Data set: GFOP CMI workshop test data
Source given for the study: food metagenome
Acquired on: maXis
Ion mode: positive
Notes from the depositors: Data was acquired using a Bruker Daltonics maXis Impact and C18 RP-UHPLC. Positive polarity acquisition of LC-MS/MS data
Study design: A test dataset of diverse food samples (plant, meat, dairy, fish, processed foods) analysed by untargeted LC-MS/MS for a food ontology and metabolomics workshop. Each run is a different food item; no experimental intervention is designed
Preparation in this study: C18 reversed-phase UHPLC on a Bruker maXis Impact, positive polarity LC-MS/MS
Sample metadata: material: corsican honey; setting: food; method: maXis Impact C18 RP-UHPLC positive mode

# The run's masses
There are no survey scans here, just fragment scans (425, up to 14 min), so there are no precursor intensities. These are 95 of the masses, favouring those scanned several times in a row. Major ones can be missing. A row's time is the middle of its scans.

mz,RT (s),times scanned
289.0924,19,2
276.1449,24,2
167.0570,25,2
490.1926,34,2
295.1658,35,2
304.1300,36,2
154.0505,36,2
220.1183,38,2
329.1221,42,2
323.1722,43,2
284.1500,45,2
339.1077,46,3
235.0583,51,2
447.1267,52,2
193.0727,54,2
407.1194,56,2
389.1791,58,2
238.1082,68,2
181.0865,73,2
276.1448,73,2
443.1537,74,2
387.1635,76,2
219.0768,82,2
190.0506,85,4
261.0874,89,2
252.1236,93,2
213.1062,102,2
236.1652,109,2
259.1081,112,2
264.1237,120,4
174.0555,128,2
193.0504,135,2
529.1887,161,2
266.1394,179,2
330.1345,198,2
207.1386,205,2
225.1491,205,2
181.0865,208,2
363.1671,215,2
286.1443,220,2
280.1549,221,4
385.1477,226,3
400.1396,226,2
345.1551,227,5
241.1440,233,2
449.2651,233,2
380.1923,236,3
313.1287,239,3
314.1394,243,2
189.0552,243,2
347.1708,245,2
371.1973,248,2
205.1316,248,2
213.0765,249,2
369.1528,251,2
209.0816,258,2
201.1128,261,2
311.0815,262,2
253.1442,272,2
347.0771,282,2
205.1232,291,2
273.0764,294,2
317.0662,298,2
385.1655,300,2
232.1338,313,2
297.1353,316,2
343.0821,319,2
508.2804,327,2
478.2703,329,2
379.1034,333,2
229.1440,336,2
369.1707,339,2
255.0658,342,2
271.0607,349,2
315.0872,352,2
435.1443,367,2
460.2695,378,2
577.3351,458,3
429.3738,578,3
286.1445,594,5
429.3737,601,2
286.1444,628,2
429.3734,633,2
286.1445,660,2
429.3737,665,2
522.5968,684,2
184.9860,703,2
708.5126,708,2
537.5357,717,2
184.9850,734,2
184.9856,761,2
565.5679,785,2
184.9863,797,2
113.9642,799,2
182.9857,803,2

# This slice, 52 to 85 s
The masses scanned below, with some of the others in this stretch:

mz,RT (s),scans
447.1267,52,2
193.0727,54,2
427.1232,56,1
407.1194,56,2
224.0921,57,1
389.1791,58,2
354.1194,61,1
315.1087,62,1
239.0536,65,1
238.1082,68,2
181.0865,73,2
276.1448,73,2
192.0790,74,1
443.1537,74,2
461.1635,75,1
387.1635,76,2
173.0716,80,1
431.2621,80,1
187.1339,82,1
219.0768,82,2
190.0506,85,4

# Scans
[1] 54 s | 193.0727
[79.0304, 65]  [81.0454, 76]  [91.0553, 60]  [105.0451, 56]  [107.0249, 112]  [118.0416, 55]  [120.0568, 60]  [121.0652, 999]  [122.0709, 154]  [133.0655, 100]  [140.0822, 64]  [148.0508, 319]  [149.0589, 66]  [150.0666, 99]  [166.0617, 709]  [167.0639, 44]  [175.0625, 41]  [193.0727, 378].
Composition C8H9N4O2+; not identified further.

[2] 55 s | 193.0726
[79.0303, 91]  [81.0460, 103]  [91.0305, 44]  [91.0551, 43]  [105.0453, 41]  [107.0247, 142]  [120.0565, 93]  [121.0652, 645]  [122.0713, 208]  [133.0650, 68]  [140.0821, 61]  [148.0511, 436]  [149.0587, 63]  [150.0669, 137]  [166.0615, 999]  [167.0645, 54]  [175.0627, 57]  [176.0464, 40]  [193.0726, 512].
Composition C8H9N4O2+; not identified further.
Fragment ions: 79.0303 C4H3N2+ (loss of C4H6N2O2) | 81.0460 C4H5N2+ (loss of C4H4N2O2) | 105.0453 C6H5N2+ (loss of C2H4N2O2) | 107.0247 C5H3N2O+ (loss of C3H6N2O) | 120.0565 C6H6N3+ (loss of C2H3NO2) | 148.0511 C7H6N3O+ (loss of CH3NO) | 150.0669 C7H8N3O+ (loss of HNCO) | 166.0615 C7H8N3O2+ (loss of HCN) | 175.0627 C8H7N4O+ (loss of H2O) | 176.0464 C8H6N3O2+ (loss of NH3) | 193.0726 C8H9N4O2+ precursor

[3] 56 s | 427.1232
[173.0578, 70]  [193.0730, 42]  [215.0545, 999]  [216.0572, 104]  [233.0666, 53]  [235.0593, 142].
Formula candidates: C18H20N4NaO7+ 0.15.

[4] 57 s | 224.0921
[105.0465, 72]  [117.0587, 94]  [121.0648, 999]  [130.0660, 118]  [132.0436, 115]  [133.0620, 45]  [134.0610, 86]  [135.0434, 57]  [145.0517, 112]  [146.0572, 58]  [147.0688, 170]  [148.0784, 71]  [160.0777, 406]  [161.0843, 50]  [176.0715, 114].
Composition C11H14NO4+; not identified further.
Fragment ions: 121.0648 C8H9O+ (loss of C3H5NO3) | 130.0660 C9H8N+ (loss of C2H6O4) | 134.0610 C8H8NO+ (loss of C3H6O3) | 147.0688 C9H9NO+• | 176.0715 C10H10NO2+ (loss of CH4O2)

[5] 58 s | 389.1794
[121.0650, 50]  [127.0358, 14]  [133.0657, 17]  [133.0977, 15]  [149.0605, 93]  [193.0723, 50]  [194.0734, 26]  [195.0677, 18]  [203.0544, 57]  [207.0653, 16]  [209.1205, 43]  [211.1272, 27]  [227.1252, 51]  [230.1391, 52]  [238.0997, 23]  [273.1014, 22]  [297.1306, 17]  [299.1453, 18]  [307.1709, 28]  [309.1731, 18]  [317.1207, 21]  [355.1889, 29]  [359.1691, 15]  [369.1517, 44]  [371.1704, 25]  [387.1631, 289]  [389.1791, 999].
Small ions: 133.0977 C5H13N2O2+, 121.0650 C8H9O+.

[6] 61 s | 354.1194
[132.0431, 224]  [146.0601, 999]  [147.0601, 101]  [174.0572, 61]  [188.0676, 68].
Tentatively 2-oxindole-3-acetyl-glucose, O=C(CC1C(=O)Nc2ccccc21)OC1OC(CO)C(O)C(O)C1O or a related isomer (C16H19NO8, [M+H]+).
Fragment ions: 146.0601 C9H8NO+

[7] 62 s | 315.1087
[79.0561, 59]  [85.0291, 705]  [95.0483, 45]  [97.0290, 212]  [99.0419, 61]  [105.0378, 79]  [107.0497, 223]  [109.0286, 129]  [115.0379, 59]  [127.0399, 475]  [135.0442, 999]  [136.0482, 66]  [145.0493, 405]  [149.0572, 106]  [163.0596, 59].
Tentatively Mandelic acid O-Glucopyranoside, O=C(O)C(OC1OC(CO)C(O)C(O)C1O)c1ccccc1 or a related isomer (C14H18O8, [M+H]+). Likely class: Organooxygen compounds.
Fragment ions: 85.0291 C4H5O2+ | 97.0290 C5H5O2+ | 107.0497 C7H7O+ | 109.0286 C6H5O2+ | 127.0399 C6H7O3+ (loss of C8H12O5) | 135.0442 C8H7O2+ (loss of C6H12O6) | 145.0493 C6H9O4+ (loss of C8H10O4)

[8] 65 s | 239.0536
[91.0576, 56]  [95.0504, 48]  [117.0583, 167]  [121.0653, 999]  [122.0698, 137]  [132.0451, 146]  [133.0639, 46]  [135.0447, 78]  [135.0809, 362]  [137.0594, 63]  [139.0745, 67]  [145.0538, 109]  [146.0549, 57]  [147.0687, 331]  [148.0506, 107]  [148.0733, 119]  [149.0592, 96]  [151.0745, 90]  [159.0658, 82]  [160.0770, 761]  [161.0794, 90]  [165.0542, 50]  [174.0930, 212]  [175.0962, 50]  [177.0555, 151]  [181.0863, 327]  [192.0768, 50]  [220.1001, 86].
Small ions: 159.0658 C7H11O4+, 148.0506 C7H6N3O+, 135.0809 C9H11O+, 121.0653 C8H9O+.

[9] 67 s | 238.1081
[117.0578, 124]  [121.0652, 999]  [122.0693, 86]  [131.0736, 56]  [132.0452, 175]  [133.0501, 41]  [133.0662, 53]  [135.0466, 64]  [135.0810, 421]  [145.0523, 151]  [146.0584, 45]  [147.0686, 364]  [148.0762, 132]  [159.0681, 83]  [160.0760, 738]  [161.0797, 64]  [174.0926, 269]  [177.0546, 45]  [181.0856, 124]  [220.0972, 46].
Ion C12H16NO4+, likely [M+H]+ of C12H15NO4; structure open.
Fragment ions: 117.0578 C8H7N+• | 121.0652 C8H9O+ (loss of C4H7NO3) | 132.0452 C8H6NO+ (loss of C4H10O3) | 133.0662 C9H9O+ (loss of C3H7NO3) | 135.0810 C9H11O+ (loss of C3H5NO3) | 145.0523 C9H7NO+• | 147.0686 C9H9NO+• | 148.0762 C9H10NO+ (loss of C3H6O3) | 160.0760 C10H10NO+ (loss of C2H6O3) | 174.0926 C11H12NO+ (loss of CH2O2 + H2O) | 177.0546 C10H9O3+ (loss of C2H7NO) | 220.0972 C12H14NO3+ (loss of H2O)

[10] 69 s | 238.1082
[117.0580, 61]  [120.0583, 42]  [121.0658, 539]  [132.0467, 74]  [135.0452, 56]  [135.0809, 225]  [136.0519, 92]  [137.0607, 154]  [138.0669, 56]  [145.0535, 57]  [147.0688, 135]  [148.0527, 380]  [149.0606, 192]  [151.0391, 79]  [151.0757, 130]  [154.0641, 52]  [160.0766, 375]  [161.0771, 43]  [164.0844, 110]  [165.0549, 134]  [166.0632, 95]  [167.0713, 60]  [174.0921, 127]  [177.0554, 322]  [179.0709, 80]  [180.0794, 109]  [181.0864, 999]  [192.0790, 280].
Ion C12H16NO4+, likely [M+H]+ of C12H15NO4; structure open.
Fragment ions: 121.0658 C8H9O+ (loss of C4H7NO3) | 135.0452 C8H7O2+ (loss of C4H9NO2) | 135.0809 C9H11O+ (loss of C3H5NO3) | 137.0607 C8H9O2+ (loss of C4H7NO2) | 147.0688 C9H9NO+• | 148.0527 C9H8O2+• | 149.0606 C9H9O2+ (loss of C3H7NO2) | 151.0391 C8H7O3+ (loss of C4H9NO) | 151.0757 C9H11O2+ (loss of C3H5NO2) | 160.0766 C10H10NO+ (loss of C2H6O3) | 164.0844 C10H12O2+• | 165.0549 C9H9O3+ (loss of C3H7NO) | 167.0713 C9H11O3+ (loss of C3H5NO) | 174.0921 C11H12NO+ (loss of CH2O2 + H2O) | 177.0554 C10H9O3+ (loss of C2H7NO) | 179.0709 C10H11O3+ (loss of C2H5NO) | 180.0794 C10H12O3+• | 181.0864 C10H13O3+ (loss of C2H3NO) | 192.0790 C11H12O3+•

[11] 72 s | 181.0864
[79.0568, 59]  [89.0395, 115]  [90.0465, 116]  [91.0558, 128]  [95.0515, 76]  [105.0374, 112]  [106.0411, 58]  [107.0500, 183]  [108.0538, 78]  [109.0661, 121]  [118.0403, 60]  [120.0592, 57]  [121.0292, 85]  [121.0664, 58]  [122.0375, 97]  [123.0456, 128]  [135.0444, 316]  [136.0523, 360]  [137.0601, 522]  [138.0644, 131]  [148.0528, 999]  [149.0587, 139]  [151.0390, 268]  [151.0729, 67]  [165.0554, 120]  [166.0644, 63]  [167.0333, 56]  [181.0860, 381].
Composition C10H13O3+; not identified further.
Fragment ions: 89.0395 C7H5+ (loss of C3H8O3) | 90.0465 C7H6+• | 107.0500 C7H7O+ (loss of C3H6O2) | 109.0661 C7H9O+ (loss of C3H4O2) | 121.0292 C7H5O2+ (loss of C3H8O) | 135.0444 C8H7O2+ (loss of C2H6O) | 136.0523 C8H8O2+• | 137.0601 C8H9O2+ (loss of C2H4O) | 148.0528 C9H8O2+• | 151.0390 C8H7O3+ (loss of C2H6) | 165.0554 C9H9O3+ (loss of CH4) | 181.0860 C10H13O3+ precursor
Possible structures for C10H14O4 [M+H-H2O]+ (probability): 3,4,5-Trimethoxybenzyl alcohol, COc1cc(CO)cc(OC)c1OC, p=16% | none of these, p=84%

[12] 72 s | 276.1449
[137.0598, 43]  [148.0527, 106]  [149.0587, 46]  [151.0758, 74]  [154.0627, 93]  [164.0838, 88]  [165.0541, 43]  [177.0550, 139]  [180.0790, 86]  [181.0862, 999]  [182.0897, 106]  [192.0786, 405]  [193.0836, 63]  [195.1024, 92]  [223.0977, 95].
Ion C12H22NO6+, likely [M+NH4]+ of C12H18O6; structure open.
Fragment ions: 137.0598 C8H9O2+ | 148.0527 C9H8O2+• | 151.0758 C9H11O2+ | 177.0550 C10H9O3+ | 181.0862 C10H13O3+ | 192.0786 C11H12O3+• | 195.1024 C11H15O3+ | 223.0977 C12H15O4+ (loss of 2 H2O + NH3)
Possible structures for C12H18O6 [M+NH4]+ (probability): 1-(3,4,5-trimethoxyphenyl)propane-1,2,3-triol, COc1cc(C(O)C(O)CO)cc(OC)c1OC, p=35% | none of these, p=65%

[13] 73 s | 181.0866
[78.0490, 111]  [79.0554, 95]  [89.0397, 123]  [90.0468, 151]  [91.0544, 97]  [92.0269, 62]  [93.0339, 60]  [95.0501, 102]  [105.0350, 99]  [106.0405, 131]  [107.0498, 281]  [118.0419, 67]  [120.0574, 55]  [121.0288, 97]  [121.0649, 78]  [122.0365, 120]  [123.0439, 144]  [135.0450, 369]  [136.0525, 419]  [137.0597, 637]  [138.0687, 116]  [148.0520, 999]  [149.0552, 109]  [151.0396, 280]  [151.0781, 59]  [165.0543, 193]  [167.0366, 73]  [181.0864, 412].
Composition C10H13O3+; not identified further.
Fragment ions: 79.0554 C6H7+ (loss of C4H6O3) | 89.0397 C7H5+ (loss of C3H8O3) | 90.0468 C7H6+• | 91.0544 C7H7+ (loss of C3H6O3) | 93.0339 C6H5O+ (loss of C4H8O2) | 95.0501 C6H7O+ (loss of C4H6O2) | 107.0498 C7H7O+ (loss of C3H6O2) | 121.0288 C7H5O2+ (loss of C3H8O) | 121.0649 C8H9O+ (loss of C2H4O2) | 122.0365 C7H6O2+• | 123.0439 C7H7O2+ (loss of C3H6O) | 135.0450 C8H7O2+ (loss of C2H6O) | 136.0525 C8H8O2+• | 137.0597 C8H9O2+ (loss of C2H4O) | 138.0687 C8H10O2+• | 148.0520 C9H8O2+• | 151.0396 C8H7O3+ (loss of C2H6) | 181.0864 C10H13O3+ precursor
Possible structures for C10H14O4 [M+H-H2O]+ (probability): 3,4,5-Trimethoxybenzyl alcohol, COc1cc(CO)cc(OC)c1OC, p=16% | none of these, p=84%

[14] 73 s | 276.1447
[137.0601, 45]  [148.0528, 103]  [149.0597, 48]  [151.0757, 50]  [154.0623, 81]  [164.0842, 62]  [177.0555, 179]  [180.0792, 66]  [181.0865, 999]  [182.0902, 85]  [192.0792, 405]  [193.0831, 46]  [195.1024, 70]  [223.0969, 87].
Ion C12H22NO6+, likely [M+NH4]+ of C12H18O6; structure open.
Fragment ions: 137.0601 C8H9O2+ | 148.0528 C9H8O2+• | 149.0597 C9H9O2+ | 151.0757 C9H11O2+ | 177.0555 C10H9O3+ | 181.0865 C10H13O3+ | 192.0792 C11H12O3+• | 195.1024 C11H15O3+ | 223.0969 C12H15O4+ (loss of 2 H2O + NH3)
Possible structures for C12H18O6 [M+NH4]+ (probability): 1-(3,4,5-trimethoxyphenyl)propane-1,2,3-triol, COc1cc(C(O)C(O)CO)cc(OC)c1OC, p=35% | none of these, p=65%

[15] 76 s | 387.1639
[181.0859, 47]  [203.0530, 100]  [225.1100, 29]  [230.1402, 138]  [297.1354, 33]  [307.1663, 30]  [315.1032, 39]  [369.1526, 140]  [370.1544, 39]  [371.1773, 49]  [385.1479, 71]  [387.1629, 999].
Precursor loses C6H10O5 to 225.1100.

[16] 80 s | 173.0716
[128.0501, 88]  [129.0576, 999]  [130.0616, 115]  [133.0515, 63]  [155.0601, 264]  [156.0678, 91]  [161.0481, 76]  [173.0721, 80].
Ion formula probably C10H9N2O+. This spectrum alone may not be enough to confirm it.
Fragment ions: 128.0501 C9H6N+ (loss of CH3NO) | 129.0576 C9H7N+• | 155.0601 C10H7N2+ (loss of H2O) | 173.0721 C10H9N2O+ precursor
Possible structures for C10H8N2O [M+H]+ (probability): 4-quinolylaldoxime, ON=Cc1ccnc2ccccc12, p=7% | N-(quinolin-6-ylmethylidene)hydroxylamine, ON=Cc1ccc2ncccc2c1, p=4% | none of these, p=89%

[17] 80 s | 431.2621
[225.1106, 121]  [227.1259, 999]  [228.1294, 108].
Composition C20H40NaO8+; not identified further.
Fragment ions: 225.1106 C10H18NaO4+ | 227.1259 C10H20NaO4+

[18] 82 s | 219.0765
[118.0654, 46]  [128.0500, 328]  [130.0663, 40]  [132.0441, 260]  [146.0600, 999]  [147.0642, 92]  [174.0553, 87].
Ion C11H11N2O3+, likely [M+H]+ of C11H10N2O3; structure open.
Fragment ions: 118.0654 C8H8N+ (loss of C3H3NO3) | 128.0500 C9H6N+ (loss of C2H5NO3) | 130.0663 C9H8N+ (loss of C2H3NO3) | 132.0441 C8H6NO+ (loss of C3H5NO2) | 146.0600 C9H8NO+ (loss of C2H3NO2) | 174.0553 C10H8NO2+ (loss of CH3NO)

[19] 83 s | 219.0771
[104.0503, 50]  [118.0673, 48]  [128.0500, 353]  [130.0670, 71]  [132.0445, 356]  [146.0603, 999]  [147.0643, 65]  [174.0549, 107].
Ion C11H11N2O3+, likely [M+H]+ of C11H10N2O3; structure open.
Fragment ions: 104.0503 C7H6N+ (loss of C4H5NO3) | 128.0500 C9H6N+ (loss of C2H5NO3) | 132.0445 C8H6NO+ (loss of C3H5NO2) | 146.0603 C9H8NO+ (loss of C2H3NO2) | 174.0549 C10H8NO2+ (loss of CH3NO)

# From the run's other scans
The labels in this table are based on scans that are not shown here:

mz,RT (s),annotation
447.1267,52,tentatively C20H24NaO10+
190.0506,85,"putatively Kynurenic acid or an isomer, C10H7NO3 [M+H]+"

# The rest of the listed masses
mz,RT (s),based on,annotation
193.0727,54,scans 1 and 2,probably C8H9N4O2+
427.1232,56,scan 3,unassigned
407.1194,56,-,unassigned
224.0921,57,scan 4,C11H14NO4+
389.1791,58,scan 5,unassigned
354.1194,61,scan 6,"tentatively 2-oxindole-3-acetyl-glucose or an isomer, C16H19NO8 [M+H]+"
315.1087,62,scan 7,"tentatively Mandelic acid O-Glucopyranoside or an isomer, C14H18O8 [M+H]+"
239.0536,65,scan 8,unassigned
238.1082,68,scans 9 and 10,probably C12H15NO4 [M+H]+
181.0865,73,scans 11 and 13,C10H13O3+
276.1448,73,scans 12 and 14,probably C12H18O6 [M+NH4]+
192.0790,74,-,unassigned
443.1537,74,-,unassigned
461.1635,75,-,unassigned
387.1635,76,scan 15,unassigned
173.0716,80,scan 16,tentatively C10H9N2O+
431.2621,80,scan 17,C20H40NaO8+
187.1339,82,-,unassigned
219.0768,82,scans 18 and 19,probably C11H10N2O3 [M+H]+